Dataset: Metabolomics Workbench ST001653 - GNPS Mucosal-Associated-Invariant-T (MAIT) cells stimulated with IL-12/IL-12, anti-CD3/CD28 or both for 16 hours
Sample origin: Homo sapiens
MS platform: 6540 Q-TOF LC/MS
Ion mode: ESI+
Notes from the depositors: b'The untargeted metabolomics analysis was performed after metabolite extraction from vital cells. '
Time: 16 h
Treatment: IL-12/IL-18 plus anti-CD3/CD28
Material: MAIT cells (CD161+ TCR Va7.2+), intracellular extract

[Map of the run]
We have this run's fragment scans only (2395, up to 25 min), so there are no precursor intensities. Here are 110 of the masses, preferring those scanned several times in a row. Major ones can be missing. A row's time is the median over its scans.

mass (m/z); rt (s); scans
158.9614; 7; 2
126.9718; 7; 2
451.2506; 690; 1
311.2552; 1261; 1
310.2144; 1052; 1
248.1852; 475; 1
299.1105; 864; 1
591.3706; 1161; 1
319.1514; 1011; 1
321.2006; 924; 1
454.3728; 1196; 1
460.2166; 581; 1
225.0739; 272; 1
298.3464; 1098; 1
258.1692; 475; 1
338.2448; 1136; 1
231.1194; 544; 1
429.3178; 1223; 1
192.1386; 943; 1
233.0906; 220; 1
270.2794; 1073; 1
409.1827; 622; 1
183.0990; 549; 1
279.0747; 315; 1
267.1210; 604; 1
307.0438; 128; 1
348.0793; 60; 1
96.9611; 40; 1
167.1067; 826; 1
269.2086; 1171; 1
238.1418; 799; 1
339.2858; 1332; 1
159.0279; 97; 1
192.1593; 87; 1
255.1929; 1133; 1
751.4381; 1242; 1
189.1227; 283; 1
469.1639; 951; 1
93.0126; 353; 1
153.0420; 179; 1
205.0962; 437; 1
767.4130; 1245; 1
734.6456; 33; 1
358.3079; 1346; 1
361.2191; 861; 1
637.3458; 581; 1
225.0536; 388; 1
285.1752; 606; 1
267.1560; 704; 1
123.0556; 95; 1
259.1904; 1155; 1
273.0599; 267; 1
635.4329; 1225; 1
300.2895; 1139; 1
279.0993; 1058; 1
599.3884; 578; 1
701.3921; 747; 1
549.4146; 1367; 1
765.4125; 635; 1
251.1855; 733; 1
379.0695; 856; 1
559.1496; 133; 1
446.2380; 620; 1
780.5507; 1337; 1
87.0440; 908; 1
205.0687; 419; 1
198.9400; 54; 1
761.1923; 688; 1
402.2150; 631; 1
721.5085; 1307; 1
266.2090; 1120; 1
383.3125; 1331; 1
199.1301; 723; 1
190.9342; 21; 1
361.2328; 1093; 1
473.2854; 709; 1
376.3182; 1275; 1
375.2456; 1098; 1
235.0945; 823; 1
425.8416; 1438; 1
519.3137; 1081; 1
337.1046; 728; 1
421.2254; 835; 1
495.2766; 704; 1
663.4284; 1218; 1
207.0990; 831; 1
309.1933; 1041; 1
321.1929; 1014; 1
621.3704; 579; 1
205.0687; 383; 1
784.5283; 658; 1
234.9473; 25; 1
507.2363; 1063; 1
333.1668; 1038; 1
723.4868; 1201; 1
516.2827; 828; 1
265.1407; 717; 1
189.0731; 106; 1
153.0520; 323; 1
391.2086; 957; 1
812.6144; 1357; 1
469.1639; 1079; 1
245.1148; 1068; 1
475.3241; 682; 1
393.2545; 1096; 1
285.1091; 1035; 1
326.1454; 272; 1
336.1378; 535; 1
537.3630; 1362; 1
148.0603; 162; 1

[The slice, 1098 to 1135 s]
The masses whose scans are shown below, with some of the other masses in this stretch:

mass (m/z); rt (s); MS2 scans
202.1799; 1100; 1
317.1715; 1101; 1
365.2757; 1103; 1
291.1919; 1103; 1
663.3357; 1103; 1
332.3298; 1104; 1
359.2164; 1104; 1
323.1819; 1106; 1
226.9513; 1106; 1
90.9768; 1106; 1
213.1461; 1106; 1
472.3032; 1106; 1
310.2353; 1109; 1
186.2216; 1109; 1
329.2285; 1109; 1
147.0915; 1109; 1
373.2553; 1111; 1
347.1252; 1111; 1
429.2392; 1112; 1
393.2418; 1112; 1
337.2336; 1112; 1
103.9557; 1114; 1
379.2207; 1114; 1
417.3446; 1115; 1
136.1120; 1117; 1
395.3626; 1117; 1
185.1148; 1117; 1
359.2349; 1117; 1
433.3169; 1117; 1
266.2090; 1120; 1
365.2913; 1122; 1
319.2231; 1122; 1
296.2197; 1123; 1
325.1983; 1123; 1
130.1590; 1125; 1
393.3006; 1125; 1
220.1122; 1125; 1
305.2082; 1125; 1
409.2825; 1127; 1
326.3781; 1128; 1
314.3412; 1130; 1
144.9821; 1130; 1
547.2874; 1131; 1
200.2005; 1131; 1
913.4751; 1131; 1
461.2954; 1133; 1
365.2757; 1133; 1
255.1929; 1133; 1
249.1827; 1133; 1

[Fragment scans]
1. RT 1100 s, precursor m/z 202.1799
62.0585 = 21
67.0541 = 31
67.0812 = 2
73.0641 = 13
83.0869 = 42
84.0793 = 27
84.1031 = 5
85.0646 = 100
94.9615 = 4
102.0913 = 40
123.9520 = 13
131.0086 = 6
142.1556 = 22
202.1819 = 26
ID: Likely formula C11H23NO2 ([M+H]+, ion C11H24NO2+).
Fragment ions: 202.1819 C11H24NO2+ (precursor); 102.0913 C5H12NO+; 85.0646 C5H9O+; 73.0641 C4H9O+; 67.0541 C5H7+
Structure candidates for C11H23NO2 [M+H]+, most likely first: 4-Hydroxy-1-(2-hydroxyethyl)-2,2,6,6-tetramethylpiperidine, CC1(C)CC(O)CC(C)(C)N1CCO: 41%; none of these: 59%

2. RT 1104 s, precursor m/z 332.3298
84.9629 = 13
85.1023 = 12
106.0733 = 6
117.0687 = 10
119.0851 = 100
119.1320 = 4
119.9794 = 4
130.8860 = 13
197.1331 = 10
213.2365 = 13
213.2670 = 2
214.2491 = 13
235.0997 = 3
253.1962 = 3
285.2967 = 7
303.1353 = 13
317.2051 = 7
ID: Tentative composition C23H42N+.
Fragment ions: 119.0851 C9H11+
Structure candidates for C23H42N [M]+, most likely first: dodecyl-[(4-ethylphenyl)methyl]-dimethylazanium, CCCCCCCCCCCC[N+](C)(C)Cc1ccc(CC)cc1: 14%; none of these: 86%

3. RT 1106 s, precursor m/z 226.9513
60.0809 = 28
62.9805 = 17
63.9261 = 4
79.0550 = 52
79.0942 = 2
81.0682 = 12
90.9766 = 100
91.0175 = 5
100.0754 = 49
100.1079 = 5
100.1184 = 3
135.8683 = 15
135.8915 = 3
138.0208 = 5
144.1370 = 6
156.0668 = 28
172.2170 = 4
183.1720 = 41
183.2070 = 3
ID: Likely salt cluster ion. A better scan would help confirm this.

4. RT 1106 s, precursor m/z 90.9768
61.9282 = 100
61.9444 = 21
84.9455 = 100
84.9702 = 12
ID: Likely salt cluster ion.

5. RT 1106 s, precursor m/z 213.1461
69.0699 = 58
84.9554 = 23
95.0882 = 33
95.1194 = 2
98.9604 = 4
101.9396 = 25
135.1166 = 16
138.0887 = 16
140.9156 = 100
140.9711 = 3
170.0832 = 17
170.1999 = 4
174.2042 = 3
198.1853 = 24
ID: Unassigned.

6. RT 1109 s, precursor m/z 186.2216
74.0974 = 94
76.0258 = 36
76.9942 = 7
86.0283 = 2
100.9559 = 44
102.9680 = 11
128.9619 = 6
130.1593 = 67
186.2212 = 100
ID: Ion formula C12H28N+; adduct and structure open. A better scan would help confirm this.

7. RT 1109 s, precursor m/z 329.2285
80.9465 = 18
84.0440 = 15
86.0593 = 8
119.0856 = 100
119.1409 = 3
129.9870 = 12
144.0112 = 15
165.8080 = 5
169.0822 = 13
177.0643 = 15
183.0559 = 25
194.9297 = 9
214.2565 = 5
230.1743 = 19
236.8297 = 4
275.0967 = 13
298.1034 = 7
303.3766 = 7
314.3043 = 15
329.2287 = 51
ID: Low-mass fragments fit 119.0856 C9H11+, 86.0593 C4H8NO+, 84.0440 C4H6NO+.

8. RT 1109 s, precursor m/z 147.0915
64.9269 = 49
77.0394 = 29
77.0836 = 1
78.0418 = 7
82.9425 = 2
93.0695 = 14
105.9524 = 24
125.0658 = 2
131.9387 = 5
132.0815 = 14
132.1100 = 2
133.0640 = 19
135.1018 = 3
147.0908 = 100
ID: Tentative composition C9H11N2+.

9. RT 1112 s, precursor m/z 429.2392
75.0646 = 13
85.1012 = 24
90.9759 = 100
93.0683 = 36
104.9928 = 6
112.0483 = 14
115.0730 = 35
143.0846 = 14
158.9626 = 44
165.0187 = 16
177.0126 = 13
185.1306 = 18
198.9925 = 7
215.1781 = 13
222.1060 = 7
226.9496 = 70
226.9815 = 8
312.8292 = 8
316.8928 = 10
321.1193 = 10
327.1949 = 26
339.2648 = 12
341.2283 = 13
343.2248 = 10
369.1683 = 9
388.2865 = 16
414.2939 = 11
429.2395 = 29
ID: Low-mass fragments fit 143.0846 C11H11+, 85.1012 C6H13+.

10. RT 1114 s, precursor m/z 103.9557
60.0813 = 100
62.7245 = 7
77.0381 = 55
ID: Likely inorganic or metal-containing ion. A better scan would help confirm this.

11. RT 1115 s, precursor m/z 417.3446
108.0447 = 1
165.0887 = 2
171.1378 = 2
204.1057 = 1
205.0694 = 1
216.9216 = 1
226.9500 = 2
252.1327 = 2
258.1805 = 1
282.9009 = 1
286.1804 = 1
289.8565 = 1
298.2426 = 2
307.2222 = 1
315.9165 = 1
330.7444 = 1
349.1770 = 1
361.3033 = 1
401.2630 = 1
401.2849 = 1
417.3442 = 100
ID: Ion formula C24H46N2NaO2+; adduct and structure open. This ion alone may not settle the call.

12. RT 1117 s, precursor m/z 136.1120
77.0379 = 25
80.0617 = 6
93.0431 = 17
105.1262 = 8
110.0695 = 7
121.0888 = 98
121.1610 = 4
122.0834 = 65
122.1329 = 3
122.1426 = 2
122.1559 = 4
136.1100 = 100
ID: Mass differences fit C3H9N to 77.0379. Low-mass fragments fit 77.0379 C6H5+.

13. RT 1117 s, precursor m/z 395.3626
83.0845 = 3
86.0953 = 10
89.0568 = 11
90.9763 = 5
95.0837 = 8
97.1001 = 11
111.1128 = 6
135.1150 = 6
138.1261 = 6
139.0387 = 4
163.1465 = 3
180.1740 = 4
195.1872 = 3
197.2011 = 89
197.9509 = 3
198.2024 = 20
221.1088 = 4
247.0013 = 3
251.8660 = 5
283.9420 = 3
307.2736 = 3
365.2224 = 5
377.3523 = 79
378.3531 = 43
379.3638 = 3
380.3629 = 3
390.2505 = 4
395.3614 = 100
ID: Tentative composition C24H47N2O2+. A better scan would help confirm this.
Fragment ions: 395.3614 C24H47N2O2+ (precursor); 377.3523 C24H45N2O+ (loss of H2O); 197.2011 C12H25N2+; 180.1740 C12H22N+
Structure candidates for C24H46N2O2 [M+H]+, most likely first: 1,14-diazacyclohexacosane-2,15-dione, O=C1CCCCCCCCCCCNC(=O)CCCCCCCCCCCN1: 22%; none of these: 78%

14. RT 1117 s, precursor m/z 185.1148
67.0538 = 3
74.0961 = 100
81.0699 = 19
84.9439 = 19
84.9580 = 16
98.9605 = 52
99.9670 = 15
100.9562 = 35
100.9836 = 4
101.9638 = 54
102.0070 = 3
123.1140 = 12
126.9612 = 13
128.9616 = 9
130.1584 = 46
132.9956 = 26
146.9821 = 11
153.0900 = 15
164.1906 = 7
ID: Low-mass fragments fit 74.0961 C4H12N+.

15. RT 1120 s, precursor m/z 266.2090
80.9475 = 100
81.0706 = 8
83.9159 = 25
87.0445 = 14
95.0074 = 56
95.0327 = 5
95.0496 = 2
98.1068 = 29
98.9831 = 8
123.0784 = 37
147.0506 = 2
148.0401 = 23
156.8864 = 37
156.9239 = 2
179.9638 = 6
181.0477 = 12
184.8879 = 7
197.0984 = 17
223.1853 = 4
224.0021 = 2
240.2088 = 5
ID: Low-mass fragments fit 87.0445 C4H7O2+.

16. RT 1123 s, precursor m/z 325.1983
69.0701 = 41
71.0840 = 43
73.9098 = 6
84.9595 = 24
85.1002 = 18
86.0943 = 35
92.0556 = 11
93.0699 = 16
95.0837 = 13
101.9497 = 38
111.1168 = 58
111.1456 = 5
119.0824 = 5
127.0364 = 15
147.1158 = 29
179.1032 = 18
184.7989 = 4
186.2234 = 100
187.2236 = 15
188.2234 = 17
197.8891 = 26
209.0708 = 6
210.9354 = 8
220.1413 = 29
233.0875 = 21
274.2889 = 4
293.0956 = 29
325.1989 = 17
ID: Low-mass fragments fit 111.1168 C8H15+, 93.0699 C7H9+, 85.1002 C6H13+, 69.0701 C5H9+.

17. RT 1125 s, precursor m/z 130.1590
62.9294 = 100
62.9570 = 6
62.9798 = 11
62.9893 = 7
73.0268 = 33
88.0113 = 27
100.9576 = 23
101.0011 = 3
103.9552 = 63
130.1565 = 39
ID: Tentative composition C8H20N+. Much of the strong signal is not assigned to this ion.

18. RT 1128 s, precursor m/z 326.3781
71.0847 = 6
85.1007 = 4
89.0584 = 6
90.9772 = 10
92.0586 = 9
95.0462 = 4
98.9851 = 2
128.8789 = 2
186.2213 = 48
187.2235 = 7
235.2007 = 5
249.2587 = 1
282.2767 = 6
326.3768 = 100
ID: [M]+ of C22H48N; a weak lead is Didecyl-dimethylammonium, CCCCCCCCCC[N+](C)(C)CCCCCCCCCC or something close to it. Class: Organonitrogen compounds. A better scan would help confirm this.
Fragment ions: 326.3768 C22H48N+ (precursor); 186.2213 C12H28N+; 85.1007 C6H13+; 71.0847 C5H11+
Structure candidates for C22H48N [M]+, most likely first: Didecyl-dimethylammonium, CCCCCCCCCC[N+](C)(C)CCCCCCCCCC: 36%; none of these: 64%

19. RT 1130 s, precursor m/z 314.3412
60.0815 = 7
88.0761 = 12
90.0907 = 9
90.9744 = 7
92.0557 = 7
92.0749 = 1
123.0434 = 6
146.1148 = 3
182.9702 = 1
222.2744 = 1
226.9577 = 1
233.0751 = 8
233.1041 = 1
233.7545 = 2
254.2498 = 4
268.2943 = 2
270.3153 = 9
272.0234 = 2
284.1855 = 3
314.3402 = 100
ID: Tentative composition C20H44NO+.

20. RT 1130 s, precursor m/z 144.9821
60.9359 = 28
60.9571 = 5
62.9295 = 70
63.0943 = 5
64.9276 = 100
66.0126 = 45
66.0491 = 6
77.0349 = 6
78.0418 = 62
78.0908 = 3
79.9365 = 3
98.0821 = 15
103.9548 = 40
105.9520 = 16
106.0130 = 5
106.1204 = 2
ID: Likely inorganic or metal-containing ion. A better scan would help confirm this.

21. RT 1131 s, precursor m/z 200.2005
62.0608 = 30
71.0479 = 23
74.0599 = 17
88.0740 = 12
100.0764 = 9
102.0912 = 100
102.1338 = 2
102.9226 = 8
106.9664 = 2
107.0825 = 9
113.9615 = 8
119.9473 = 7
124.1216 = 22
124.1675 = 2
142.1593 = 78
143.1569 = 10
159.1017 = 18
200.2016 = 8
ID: Likely formula C12H25NO ([M+H]+, ion C12H26NO+).
Fragment ions: 200.2016 C12H26NO+ (precursor); 142.1593 C9H20N+ (loss of C3H6O); 102.0912 C5H12NO+ (loss of C7H14); 100.0764 C5H10NO+; 74.0599 C3H8NO+; 62.0608 C2H8NO+
Structure candidates for C12H25NO [M+H]+, most likely first: Dodecanamide, CCCCCCCCCCCC(N)=O: 38%; N-decylacetamide, CCCCCCCCCCNC(C)=O: 4%; none of these: 58%

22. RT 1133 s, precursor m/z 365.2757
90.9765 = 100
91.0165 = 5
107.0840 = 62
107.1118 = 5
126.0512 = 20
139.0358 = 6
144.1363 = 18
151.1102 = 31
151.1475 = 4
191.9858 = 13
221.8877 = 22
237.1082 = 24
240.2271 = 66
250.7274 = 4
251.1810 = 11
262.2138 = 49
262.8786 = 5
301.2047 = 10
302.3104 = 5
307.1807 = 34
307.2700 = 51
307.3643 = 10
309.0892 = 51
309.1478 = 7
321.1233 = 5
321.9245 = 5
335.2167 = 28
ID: Tentative composition C19H38N2NaO3+. Much of the strong signal is not assigned to this ion.

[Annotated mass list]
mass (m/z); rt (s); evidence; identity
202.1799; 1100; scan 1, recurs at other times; probably C11H23NO2 [M+H]+ (perhaps background, or a peak's tail)
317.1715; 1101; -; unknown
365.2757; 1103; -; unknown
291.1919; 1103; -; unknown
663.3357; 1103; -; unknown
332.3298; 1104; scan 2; tentatively C23H42N+
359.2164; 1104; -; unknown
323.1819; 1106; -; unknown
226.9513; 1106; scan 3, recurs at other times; probably a salt cluster ion (perhaps background, or a peak's tail)
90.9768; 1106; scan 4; probably a salt cluster ion
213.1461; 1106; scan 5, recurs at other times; unknown (perhaps background, or a peak's tail)
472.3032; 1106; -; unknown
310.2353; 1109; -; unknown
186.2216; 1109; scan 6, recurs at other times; probably C12H28N+ (perhaps background, or a peak's tail)
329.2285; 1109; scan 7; unknown
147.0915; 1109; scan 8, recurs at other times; tentatively C9H11N2+ (perhaps background, or a peak's tail)
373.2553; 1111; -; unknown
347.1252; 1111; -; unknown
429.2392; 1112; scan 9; unknown
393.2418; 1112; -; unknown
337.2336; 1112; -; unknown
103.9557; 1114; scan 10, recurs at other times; probably an inorganic or metal-containing ion (perhaps background, or a peak's tail)
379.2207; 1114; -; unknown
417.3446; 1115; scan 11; probably C24H46N2NaO2+
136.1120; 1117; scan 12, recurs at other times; unknown (perhaps background, or a peak's tail)
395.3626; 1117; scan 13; tentatively C24H47N2O2+
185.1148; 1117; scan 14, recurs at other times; unknown (perhaps background, or a peak's tail)
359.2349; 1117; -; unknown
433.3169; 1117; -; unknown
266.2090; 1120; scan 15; unknown
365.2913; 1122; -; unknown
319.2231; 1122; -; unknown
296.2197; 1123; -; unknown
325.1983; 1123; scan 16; unknown
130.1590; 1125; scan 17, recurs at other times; tentatively C8H20N+ (the spectrum may be mixed) (perhaps background, or a peak's tail)
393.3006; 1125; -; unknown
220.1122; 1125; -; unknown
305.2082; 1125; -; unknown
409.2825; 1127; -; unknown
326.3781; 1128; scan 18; tentatively Didecyl-dimethylammonium or an isomer, C22H48N [M]+, usually a lab contaminant
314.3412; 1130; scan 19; tentatively C20H44NO+
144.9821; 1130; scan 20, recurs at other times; probably an inorganic or metal-containing ion (perhaps background, or a peak's tail)
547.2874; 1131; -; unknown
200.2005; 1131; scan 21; probably C12H25NO [M+H]+
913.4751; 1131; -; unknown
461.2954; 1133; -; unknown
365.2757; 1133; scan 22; tentatively C19H38N2NaO3+ (the spectrum may be mixed)
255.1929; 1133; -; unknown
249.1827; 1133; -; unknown